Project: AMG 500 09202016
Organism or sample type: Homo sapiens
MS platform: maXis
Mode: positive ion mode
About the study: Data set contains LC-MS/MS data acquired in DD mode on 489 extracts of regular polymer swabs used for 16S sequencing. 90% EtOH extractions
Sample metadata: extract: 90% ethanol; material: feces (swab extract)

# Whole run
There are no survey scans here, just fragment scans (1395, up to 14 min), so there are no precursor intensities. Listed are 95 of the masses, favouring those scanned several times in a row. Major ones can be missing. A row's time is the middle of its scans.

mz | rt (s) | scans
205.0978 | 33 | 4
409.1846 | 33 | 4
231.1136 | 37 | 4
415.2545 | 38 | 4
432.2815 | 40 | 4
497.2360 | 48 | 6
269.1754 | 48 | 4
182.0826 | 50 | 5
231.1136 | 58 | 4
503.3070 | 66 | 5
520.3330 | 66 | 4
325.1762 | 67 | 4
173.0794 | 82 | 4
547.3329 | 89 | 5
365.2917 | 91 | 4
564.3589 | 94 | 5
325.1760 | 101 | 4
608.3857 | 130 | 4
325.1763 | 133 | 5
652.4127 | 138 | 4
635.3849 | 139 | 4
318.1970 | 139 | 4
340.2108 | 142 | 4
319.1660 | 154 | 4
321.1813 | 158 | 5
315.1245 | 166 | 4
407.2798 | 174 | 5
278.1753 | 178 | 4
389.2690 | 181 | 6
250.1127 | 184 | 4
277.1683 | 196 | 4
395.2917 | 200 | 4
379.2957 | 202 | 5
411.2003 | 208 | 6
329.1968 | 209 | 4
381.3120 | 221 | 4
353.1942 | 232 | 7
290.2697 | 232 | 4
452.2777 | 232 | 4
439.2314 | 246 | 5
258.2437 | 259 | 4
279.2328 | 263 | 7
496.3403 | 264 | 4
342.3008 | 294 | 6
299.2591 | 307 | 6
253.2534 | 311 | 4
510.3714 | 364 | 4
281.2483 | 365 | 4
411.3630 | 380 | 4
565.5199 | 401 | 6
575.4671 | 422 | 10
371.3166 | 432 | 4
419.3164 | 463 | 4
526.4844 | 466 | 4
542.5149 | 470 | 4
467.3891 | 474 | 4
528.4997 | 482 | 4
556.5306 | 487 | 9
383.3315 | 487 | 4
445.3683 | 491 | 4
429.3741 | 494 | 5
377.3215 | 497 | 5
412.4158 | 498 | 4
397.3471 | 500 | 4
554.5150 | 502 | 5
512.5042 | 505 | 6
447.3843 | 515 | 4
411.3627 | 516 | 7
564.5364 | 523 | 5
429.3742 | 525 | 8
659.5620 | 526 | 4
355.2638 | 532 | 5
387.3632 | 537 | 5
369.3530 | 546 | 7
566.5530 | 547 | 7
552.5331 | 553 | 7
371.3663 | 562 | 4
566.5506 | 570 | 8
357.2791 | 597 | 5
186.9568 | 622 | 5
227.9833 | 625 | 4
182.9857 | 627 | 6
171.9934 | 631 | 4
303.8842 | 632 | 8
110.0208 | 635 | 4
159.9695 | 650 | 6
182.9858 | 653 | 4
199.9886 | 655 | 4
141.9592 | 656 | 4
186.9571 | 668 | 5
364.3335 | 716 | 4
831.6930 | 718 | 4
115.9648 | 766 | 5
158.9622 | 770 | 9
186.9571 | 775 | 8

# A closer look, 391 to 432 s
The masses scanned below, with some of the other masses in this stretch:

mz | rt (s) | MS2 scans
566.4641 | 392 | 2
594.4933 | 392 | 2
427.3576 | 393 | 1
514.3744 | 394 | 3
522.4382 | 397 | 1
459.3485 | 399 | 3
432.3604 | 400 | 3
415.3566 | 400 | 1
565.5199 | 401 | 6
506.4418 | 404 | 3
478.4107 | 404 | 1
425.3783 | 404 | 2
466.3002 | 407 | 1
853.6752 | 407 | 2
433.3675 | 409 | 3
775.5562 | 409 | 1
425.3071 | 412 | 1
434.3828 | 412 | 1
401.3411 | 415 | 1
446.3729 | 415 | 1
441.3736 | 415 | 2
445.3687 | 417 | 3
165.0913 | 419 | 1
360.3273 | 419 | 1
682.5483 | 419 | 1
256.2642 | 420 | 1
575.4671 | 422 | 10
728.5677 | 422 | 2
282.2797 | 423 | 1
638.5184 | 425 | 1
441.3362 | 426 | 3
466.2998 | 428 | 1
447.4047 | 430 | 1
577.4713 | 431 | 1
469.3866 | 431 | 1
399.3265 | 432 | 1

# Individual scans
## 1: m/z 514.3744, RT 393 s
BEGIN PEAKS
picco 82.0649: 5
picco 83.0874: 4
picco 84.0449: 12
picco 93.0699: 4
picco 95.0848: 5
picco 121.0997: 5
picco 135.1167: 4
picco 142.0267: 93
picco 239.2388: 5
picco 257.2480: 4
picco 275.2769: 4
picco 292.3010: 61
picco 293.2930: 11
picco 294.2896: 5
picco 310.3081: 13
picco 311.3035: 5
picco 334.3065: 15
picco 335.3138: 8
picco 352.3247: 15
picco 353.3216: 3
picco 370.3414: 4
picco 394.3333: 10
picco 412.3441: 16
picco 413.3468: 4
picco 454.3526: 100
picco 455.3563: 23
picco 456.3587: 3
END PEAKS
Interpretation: Ion C28H52NO7+, likely [M+H]+ of C28H51NO7; structure open. (p = 0.94). Likely class: Carboxylic acids and derivatives.
Peak assignments:
  m/z 454.3526 C26H48NO5+
  m/z 412.3441 C24H46NO4+
  m/z 394.3333 C24H44NO3+
  m/z 292.3010 C20H38N+
  m/z 257.2480 C16H33O2+
  m/z 142.0267 C6H6O4+•
  m/z 135.1167 C10H15+
  m/z 93.0699 C7H9+
  m/z 84.0449 C4H6NO+
  m/z 82.0649 C5H8N+
Possible structures for C28H51NO7 [M+H]+ (probability):
  CCCCCCCCCCCCCCCCC(OC(C)=O)C(OC(C)=O)C(COC(C)=O)NC(C)=O (in silico) 0.14
  CC(=O)NC(COC(C)=O)C(OC(C)=O)C(CCCCCCCCCCCCCC(C)C)OC(C)=O (in silico) 0.04
  other 0.82

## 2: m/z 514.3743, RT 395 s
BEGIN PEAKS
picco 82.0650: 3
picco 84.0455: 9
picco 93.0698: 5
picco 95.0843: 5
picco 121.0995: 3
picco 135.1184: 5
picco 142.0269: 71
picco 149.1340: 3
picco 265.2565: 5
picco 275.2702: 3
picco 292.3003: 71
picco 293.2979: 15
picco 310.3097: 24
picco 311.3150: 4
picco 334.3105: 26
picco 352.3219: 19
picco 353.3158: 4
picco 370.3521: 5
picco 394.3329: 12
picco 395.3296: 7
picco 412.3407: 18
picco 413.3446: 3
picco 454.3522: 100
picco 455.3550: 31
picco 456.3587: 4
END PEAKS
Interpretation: Ion C28H52NO7+, likely [M+H]+ of C28H51NO7; structure open. (p = 0.93). Likely class: Carboxylic acids and derivatives.
Peak assignments:
  m/z 394.3329 C24H44NO3+
  m/z 352.3219 C22H42NO2+
  m/z 334.3105 C22H40NO+
  m/z 292.3003 C20H38N+
  m/z 142.0269 C6H6O4+•
  m/z 93.0698 C7H9+
  m/z 84.0455 C4H6NO+
Possible structures for C28H51NO7 [M+H]+ (probability):
  CCCCCCCCCCCCCCCCC(OC(C)=O)C(OC(C)=O)C(COC(C)=O)NC(C)=O (in silico) 0.14
  CC(=O)NC(COC(C)=O)C(OC(C)=O)C(CCCCCCCCCCCCCC(C)C)OC(C)=O (in silico) 0.04
  other 0.82

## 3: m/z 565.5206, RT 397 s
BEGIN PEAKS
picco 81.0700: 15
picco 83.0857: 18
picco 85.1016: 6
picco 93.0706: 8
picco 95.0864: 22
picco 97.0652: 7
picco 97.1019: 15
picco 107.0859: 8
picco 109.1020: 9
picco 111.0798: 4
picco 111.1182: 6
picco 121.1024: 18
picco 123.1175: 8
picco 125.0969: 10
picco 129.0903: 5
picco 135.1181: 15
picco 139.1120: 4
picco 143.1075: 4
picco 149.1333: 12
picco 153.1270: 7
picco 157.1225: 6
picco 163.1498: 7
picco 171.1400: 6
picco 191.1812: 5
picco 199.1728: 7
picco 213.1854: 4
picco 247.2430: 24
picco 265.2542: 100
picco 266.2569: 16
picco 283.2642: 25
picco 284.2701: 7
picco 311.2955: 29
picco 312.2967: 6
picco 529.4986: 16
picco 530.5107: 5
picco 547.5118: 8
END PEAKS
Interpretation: Ion formula C36H69O4+; adduct and structure open. (p = 1.00).
Peak assignments:
  m/z 547.5118 C36H67O3+
  m/z 529.4986 C36H65O2+
  m/z 311.2955 C20H39O2+
  m/z 283.2642 C18H35O2+
  m/z 265.2542 C18H33O+
  m/z 247.2430 C18H31+
  m/z 213.1854 C13H25O2+
  m/z 157.1225 C9H17O2+
  m/z 153.1270 C10H17O+
  m/z 149.1333 C11H17+
  m/z 143.1075 C8H15O2+
  m/z 139.1120 C9H15O+
  m/z 135.1181 C10H15+
  m/z 125.0969 C8H13O+
  m/z 123.1175 C9H15+
  m/z 121.1024 C9H13+
  m/z 109.1020 C8H13+
  m/z 107.0859 C8H11+
  m/z 97.1019 C7H13+
  m/z 97.0652 C6H9O+
  m/z 95.0864 C7H11+
  m/z 93.0706 C7H9+
  m/z 85.1016 C6H13+
  m/z 83.0857 C6H11+
  m/z 81.0700 C6H9+

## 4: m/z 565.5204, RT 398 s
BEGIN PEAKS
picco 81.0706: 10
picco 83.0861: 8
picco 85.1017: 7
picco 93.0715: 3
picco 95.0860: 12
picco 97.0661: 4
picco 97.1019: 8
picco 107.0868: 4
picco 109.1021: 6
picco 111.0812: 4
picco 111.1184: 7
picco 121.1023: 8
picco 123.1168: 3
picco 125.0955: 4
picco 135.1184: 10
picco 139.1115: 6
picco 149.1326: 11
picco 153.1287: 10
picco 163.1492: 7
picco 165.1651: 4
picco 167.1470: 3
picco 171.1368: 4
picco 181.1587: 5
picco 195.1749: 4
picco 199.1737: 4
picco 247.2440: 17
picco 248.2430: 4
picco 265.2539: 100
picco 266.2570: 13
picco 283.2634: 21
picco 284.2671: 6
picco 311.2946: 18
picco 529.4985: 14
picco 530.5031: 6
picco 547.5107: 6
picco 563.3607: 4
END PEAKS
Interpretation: Ion formula C36H69O4+; adduct and structure open. (p = 1.00).
Peak assignments:
  m/z 547.5107 C36H67O3+
  m/z 529.4985 C36H65O2+
  m/z 311.2946 C20H39O2+
  m/z 283.2634 C18H35O2+
  m/z 265.2539 C18H33O+
  m/z 181.1587 C12H21O+
  m/z 163.1492 C12H19+
  m/z 153.1287 C10H17O+
  m/z 149.1326 C11H17+
  m/z 139.1115 C9H15O+
  m/z 121.1023 C9H13+
  m/z 109.1021 C8H13+
  m/z 97.1019 C7H13+
  m/z 97.0661 C6H9O+
  m/z 95.0860 C7H11+
  m/z 85.1017 C6H13+
  m/z 83.0861 C6H11+
  m/z 81.0706 C6H9+

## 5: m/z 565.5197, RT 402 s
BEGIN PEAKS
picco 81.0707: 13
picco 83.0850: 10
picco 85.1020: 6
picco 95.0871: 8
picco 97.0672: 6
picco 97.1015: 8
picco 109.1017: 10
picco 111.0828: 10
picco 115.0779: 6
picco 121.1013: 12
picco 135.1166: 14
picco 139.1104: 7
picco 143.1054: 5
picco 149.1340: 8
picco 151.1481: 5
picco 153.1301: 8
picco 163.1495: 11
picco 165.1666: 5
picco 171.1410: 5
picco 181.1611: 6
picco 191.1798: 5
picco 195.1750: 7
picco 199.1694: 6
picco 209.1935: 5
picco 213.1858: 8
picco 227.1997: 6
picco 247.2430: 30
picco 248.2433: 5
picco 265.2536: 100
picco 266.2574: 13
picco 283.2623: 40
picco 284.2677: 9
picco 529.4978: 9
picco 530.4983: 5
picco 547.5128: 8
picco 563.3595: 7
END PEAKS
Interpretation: Ion formula C36H69O4+; adduct and structure open. (p = 1.00). Likely class: Fatty Acyls.
Peak assignments:
  m/z 529.4978 C36H65O2+
  m/z 265.2536 C18H33O+
  m/z 247.2430 C18H31+
  m/z 213.1858 C13H25O2+
  m/z 199.1694 C12H23O2+
  m/z 195.1750 C13H23O+
  m/z 191.1798 C14H23+
  m/z 163.1495 C12H19+
  m/z 151.1481 C11H19+
  m/z 135.1166 C10H15+
  m/z 121.1013 C9H13+
  m/z 109.1017 C8H13+
  m/z 97.1015 C7H13+
  m/z 85.1020 C6H13+
  m/z 83.0850 C6H11+
  m/z 81.0707 C6H9+

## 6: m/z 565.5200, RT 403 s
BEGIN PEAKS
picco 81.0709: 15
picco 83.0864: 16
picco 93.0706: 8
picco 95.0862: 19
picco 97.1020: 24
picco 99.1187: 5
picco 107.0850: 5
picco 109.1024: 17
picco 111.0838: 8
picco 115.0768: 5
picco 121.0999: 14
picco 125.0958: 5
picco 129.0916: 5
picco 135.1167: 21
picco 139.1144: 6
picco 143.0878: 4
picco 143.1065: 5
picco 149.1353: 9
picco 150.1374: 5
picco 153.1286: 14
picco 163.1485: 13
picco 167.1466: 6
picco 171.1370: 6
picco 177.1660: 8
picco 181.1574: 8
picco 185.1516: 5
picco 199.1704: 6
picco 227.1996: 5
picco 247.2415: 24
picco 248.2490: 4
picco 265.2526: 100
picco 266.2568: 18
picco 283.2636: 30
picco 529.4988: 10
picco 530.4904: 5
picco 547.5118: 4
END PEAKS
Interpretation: Ion formula C36H69O4+; adduct and structure open. (p = 1.00). Likely class: Fatty Acyls.
Peak assignments:
  m/z 547.5118 C36H67O3+
  m/z 529.4988 C36H65O2+
  m/z 283.2636 C18H35O2+
  m/z 265.2526 C18H33O+
  m/z 199.1704 C12H23O2+
  m/z 163.1485 C12H19+
  m/z 153.1286 C10H17O+
  m/z 143.1065 C8H15O2+
  m/z 135.1167 C10H15+
  m/z 129.0916 C7H13O2+
  m/z 125.0958 C8H13O+
  m/z 109.1024 C8H13+
  m/z 107.0850 C8H11+
  m/z 97.1020 C7H13+
  m/z 95.0862 C7H11+
  m/z 93.0706 C7H9+
  m/z 83.0864 C6H11+
  m/z 81.0709 C6H9+

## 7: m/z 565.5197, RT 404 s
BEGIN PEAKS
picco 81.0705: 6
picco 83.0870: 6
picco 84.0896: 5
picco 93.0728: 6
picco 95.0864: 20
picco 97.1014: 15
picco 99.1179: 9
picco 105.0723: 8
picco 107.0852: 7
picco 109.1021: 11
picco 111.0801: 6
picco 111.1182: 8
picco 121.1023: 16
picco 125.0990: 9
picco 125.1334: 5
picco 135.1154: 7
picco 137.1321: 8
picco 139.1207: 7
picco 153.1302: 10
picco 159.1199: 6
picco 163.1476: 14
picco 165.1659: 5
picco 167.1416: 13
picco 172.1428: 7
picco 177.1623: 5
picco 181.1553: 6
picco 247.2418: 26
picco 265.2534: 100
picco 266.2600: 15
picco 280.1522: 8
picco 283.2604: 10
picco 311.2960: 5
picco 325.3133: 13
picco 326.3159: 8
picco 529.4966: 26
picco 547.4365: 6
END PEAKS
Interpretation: Ion formula C36H69O4+; adduct and structure open. (p = 0.99). Likely class: Fatty Acyls.
Peak assignments:
  m/z 311.2960 C20H39O2+
  m/z 265.2534 C18H33O+
  m/z 247.2418 C18H31+
  m/z 137.1321 C10H17+
  m/z 125.1334 C9H17+
  m/z 121.1023 C9H13+
  m/z 111.0801 C7H11O+
  m/z 109.1021 C8H13+
  m/z 107.0852 C8H11+
  m/z 99.1179 C7H15+
  m/z 97.1014 C7H13+
  m/z 95.0864 C7H11+
  m/z 81.0705 C6H9+

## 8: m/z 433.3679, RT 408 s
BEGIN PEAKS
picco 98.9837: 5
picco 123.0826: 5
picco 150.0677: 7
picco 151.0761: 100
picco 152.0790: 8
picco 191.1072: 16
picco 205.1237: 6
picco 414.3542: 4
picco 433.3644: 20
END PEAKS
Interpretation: Ion C28H49O3+, likely [M+H]+ of C28H48O3; structure open. (p = 0.95). Likely class: Prenol lipids.
Peak assignments:
  m/z 433.3644 C28H49O3+ (precursor)
  m/z 205.1237 C13H17O2+
  m/z 191.1072 C12H15O2+
  m/z 151.0761 C9H11O2+

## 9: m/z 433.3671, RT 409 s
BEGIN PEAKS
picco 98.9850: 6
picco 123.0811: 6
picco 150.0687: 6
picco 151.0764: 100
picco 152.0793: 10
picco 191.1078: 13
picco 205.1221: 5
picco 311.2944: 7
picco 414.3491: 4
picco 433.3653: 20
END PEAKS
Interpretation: Ion C28H49O3+, likely [M+H]+ of C28H48O3; structure open. (p = 0.95). Likely class: Prenol lipids.
Peak assignments:
  m/z 433.3653 C28H49O3+ (precursor)
  m/z 311.2944 C20H39O2+
  m/z 205.1221 C13H17O2+
  m/z 191.1078 C12H15O2+
  m/z 151.0764 C9H11O2+
  m/z 123.0811 C8H11O+

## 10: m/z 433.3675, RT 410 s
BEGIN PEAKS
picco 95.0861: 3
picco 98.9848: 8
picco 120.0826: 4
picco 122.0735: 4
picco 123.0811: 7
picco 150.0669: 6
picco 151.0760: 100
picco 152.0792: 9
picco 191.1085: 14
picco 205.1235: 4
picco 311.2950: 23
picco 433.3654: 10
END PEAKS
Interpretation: Ion C28H49O3+, likely [M+H]+ of C28H48O3; structure open. (p = 0.93). Likely class: Prenol lipids.
Peak assignments:
  m/z 433.3654 C28H49O3+ (precursor)
  m/z 311.2950 C20H39O2+
  m/z 205.1235 C13H17O2+
  m/z 151.0760 C9H11O2+
  m/z 123.0811 C8H11O+

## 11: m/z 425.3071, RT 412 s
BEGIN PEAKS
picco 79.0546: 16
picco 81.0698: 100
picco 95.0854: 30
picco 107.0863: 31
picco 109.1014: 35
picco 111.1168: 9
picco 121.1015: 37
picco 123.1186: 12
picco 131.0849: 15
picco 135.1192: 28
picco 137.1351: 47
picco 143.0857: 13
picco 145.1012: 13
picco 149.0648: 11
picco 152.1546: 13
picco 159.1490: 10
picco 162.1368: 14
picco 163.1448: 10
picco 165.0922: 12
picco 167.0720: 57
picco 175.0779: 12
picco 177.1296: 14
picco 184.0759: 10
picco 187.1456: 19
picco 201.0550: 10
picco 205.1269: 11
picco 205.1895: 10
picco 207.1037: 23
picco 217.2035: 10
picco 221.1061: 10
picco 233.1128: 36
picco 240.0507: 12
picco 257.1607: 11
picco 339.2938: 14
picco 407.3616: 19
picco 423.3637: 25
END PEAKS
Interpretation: Low-mass fragments fit 165.0922 C10H13O2+, 163.1448 C7H19N2O2+, 145.1012 C11H13+, 143.0857 C11H11+, 121.1015 C9H13+, 111.1168 C8H15+, 109.1014 C8H13+, 107.0863 C8H11+, 95.0854 C7H11+, 81.0698 C6H9+, 79.0546 C6H7+. Formula: undetermined. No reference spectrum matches.

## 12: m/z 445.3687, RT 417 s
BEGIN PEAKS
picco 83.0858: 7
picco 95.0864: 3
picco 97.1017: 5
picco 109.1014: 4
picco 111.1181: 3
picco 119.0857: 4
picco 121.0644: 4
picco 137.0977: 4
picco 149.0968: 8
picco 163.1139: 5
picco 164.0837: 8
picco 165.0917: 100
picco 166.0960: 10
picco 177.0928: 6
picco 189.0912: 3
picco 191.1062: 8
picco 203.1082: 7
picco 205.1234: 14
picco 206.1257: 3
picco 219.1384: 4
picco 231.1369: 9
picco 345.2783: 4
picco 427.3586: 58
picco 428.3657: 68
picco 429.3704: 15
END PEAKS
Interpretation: Ion formula C29H49O3+; adduct and structure open. (p = 1.00). Likely class: Prenol lipids.
Peak assignments:
  m/z 428.3657 C29H48O2+•
  m/z 427.3586 C29H47O2+
  m/z 205.1234 C13H17O2+
  m/z 203.1082 C13H15O2+
  m/z 165.0917 C10H13O2+
  m/z 149.0968 C10H13O+
  m/z 109.1014 C8H13+
  m/z 97.1017 C7H13+
  m/z 83.0858 C6H11+

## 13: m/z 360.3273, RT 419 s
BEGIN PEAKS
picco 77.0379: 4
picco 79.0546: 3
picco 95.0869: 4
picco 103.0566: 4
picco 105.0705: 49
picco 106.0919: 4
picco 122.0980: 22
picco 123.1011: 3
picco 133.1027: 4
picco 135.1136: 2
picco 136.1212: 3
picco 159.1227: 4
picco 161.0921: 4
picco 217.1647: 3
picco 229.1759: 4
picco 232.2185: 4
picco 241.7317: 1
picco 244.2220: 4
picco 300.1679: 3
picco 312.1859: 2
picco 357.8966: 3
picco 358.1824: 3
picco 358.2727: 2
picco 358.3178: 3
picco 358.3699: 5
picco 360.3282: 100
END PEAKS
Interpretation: Ion formula C24H42NO+; adduct and structure open. (p = 0.99).
Peak assignments:
  m/z 360.3282 C24H42NO+ (precursor)
  m/z 105.0705 C8H9+
  m/z 79.0546 C6H7+
  m/z 77.0379 C6H5+

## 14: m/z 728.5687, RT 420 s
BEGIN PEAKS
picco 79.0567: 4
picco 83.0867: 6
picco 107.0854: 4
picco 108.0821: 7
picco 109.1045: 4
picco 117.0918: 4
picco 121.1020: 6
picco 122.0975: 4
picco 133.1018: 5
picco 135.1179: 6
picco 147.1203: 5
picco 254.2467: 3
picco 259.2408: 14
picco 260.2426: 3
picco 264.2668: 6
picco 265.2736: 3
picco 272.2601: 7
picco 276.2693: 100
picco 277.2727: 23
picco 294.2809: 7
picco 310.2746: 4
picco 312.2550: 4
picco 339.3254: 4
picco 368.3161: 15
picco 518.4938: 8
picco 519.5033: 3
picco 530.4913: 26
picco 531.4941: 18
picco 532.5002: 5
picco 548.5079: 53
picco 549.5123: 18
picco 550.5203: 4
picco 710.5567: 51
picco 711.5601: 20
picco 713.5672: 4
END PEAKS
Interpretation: Lipid HexCer 35:2;O3 (C41H77NO9, [M+H]+); chains and positions are not fixed. (p = 0.94).
Peak assignments:
  m/z 710.5567 C41H76NO8+
  m/z 531.4941 C39H63+
  m/z 518.4938 C34H64NO2+
  m/z 368.3161 C22H42NO3+
  m/z 312.2550 C18H34NO3+
  m/z 310.2746 C19H36NO2+
  m/z 294.2809 C19H36NO+
  m/z 276.2693 C19H34N+
  m/z 272.2601 C16H34NO2+
  m/z 135.1179 C10H15+
  m/z 133.1018 C10H13+
  m/z 122.0975 C8H12N+
  m/z 121.1020 C9H13+
  m/z 108.0821 C7H10N+
  m/z 83.0867 C6H11+

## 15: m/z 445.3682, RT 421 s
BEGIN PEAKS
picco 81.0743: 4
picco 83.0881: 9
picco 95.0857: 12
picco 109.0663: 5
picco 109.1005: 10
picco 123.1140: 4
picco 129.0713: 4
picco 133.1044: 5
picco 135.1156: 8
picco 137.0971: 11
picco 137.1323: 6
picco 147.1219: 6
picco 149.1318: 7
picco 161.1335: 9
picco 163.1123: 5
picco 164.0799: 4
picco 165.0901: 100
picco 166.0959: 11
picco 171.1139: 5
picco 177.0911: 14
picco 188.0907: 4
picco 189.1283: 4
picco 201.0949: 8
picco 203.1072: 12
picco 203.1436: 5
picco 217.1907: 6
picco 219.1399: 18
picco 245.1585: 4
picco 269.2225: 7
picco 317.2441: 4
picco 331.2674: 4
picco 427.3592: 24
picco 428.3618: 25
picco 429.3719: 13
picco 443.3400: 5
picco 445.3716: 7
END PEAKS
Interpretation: Ion C29H49O3+, likely [M+H]+ of C29H48O3; structure open.

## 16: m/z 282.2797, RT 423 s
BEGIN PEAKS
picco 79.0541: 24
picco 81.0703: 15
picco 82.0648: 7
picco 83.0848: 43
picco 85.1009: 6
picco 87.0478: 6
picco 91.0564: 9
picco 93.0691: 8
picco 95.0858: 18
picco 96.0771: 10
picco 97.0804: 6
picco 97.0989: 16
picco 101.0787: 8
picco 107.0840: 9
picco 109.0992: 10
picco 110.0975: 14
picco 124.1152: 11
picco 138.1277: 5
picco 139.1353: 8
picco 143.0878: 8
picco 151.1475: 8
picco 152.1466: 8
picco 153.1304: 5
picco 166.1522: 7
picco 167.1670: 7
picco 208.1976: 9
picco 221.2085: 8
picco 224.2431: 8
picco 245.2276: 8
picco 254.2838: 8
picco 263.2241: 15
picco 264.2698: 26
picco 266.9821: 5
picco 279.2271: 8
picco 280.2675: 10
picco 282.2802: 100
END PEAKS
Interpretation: Ion formula C18H36NO+; adduct and structure open.

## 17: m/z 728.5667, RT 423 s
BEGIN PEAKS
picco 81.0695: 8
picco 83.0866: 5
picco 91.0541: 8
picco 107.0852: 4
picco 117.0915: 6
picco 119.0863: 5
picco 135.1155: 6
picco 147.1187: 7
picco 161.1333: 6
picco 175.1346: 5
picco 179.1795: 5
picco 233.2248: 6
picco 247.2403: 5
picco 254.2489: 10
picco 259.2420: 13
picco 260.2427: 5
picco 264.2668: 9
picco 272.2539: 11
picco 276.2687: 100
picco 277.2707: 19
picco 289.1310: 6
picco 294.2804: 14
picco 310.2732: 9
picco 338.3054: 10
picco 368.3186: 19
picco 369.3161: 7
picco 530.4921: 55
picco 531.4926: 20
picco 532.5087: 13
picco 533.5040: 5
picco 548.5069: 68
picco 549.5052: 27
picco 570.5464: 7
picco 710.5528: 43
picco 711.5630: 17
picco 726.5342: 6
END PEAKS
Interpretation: Lipid HexCer 35:2;O3 (C41H77NO9, [M+H]+); chains and positions are not fixed. (p = 0.93).
Peak assignments:
  m/z 570.5464 C35H72NO4+
  m/z 549.5052 C39H65O+
  m/z 548.5069 C35H66NO3+
  m/z 532.5087 C35H66NO2+
  m/z 369.3161 C26H41O+
  m/z 368.3186 C22H42NO3+
  m/z 338.3054 C21H40NO2+
  m/z 294.2804 C19H36NO+
  m/z 276.2687 C19H34N+
  m/z 259.2420 C19H31+
  m/z 254.2489 C16H32NO+
  m/z 179.1795 C13H23+
  m/z 161.1333 C12H17+
  m/z 119.0863 C9H11+
  m/z 117.0915 C6H13O2+
  m/z 107.0852 C8H11+
  m/z 91.0541 C7H7+
  m/z 83.0866 C6H11+
  m/z 81.0695 C6H9+

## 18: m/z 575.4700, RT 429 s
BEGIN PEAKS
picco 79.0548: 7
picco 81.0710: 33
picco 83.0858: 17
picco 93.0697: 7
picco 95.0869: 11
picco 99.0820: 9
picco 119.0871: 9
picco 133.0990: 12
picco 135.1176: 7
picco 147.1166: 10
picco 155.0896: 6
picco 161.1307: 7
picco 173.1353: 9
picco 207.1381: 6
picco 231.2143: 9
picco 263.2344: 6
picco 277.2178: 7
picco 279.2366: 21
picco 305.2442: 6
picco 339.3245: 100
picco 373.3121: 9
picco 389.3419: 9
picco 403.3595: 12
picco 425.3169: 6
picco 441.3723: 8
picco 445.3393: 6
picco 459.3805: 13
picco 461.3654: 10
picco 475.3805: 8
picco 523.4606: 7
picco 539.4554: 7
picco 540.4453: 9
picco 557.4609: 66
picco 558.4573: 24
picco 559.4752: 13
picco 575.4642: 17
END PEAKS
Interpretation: Ion formula C36H63O5+; adduct and structure open. A better scan would help confirm this.

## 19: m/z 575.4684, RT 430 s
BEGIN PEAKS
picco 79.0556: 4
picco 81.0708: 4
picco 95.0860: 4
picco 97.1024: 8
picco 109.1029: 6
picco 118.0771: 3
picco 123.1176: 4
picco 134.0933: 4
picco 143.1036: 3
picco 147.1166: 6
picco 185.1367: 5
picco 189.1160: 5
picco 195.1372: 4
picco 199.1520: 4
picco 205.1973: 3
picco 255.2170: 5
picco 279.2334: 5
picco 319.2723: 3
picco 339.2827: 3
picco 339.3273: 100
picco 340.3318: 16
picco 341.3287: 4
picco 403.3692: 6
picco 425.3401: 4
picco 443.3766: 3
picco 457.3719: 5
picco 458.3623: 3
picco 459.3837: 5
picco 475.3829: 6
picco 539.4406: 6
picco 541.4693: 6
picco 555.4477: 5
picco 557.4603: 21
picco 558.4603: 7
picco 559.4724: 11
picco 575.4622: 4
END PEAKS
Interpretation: Ion formula C36H63O5+; adduct and structure open. (p = 0.93).
Peak assignments:
  m/z 575.4622 C36H63O5+ (precursor)
  m/z 557.4603 C36H61O4+
  m/z 459.3837 C30H51O3+
  m/z 339.3273 C22H43O2+
  m/z 279.2334 C18H31O2+
  m/z 147.1166 C11H15+
  m/z 97.1024 C7H13+
  m/z 81.0708 C6H9+

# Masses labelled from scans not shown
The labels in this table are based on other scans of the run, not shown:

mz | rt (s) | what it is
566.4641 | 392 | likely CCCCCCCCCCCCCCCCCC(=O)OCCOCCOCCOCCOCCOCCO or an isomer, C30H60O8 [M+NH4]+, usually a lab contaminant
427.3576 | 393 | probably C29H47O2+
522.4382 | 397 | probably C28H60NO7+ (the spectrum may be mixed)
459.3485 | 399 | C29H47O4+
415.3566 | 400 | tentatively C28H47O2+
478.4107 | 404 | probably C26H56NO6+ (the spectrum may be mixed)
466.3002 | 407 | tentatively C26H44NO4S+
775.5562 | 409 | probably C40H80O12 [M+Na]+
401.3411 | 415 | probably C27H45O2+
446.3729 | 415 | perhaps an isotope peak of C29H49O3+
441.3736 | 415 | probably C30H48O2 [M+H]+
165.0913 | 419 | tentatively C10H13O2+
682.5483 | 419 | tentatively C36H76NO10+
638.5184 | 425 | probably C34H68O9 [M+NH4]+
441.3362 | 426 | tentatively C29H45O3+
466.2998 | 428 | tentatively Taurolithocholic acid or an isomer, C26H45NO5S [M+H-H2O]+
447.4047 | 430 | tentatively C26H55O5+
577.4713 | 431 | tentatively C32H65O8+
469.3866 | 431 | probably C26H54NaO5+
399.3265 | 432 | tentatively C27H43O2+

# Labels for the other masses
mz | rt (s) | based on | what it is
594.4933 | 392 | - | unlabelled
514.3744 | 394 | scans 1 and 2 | probably C28H51NO7 [M+H]+
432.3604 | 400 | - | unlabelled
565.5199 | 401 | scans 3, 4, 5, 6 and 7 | C36H69O4+
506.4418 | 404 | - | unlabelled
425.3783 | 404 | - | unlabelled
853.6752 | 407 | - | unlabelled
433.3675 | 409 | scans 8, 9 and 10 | probably C28H48O3 [M+H]+
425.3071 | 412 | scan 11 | unlabelled
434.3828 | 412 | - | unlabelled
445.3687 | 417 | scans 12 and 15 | probably C29H48O3 [M+H]+
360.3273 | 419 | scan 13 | C24H42NO+
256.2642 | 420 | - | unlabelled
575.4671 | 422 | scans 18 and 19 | probably C36H63O5+
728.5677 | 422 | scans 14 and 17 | HexCer 35:2;O3, C41H77NO9 [M+H]+
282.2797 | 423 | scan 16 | probably C18H36NO+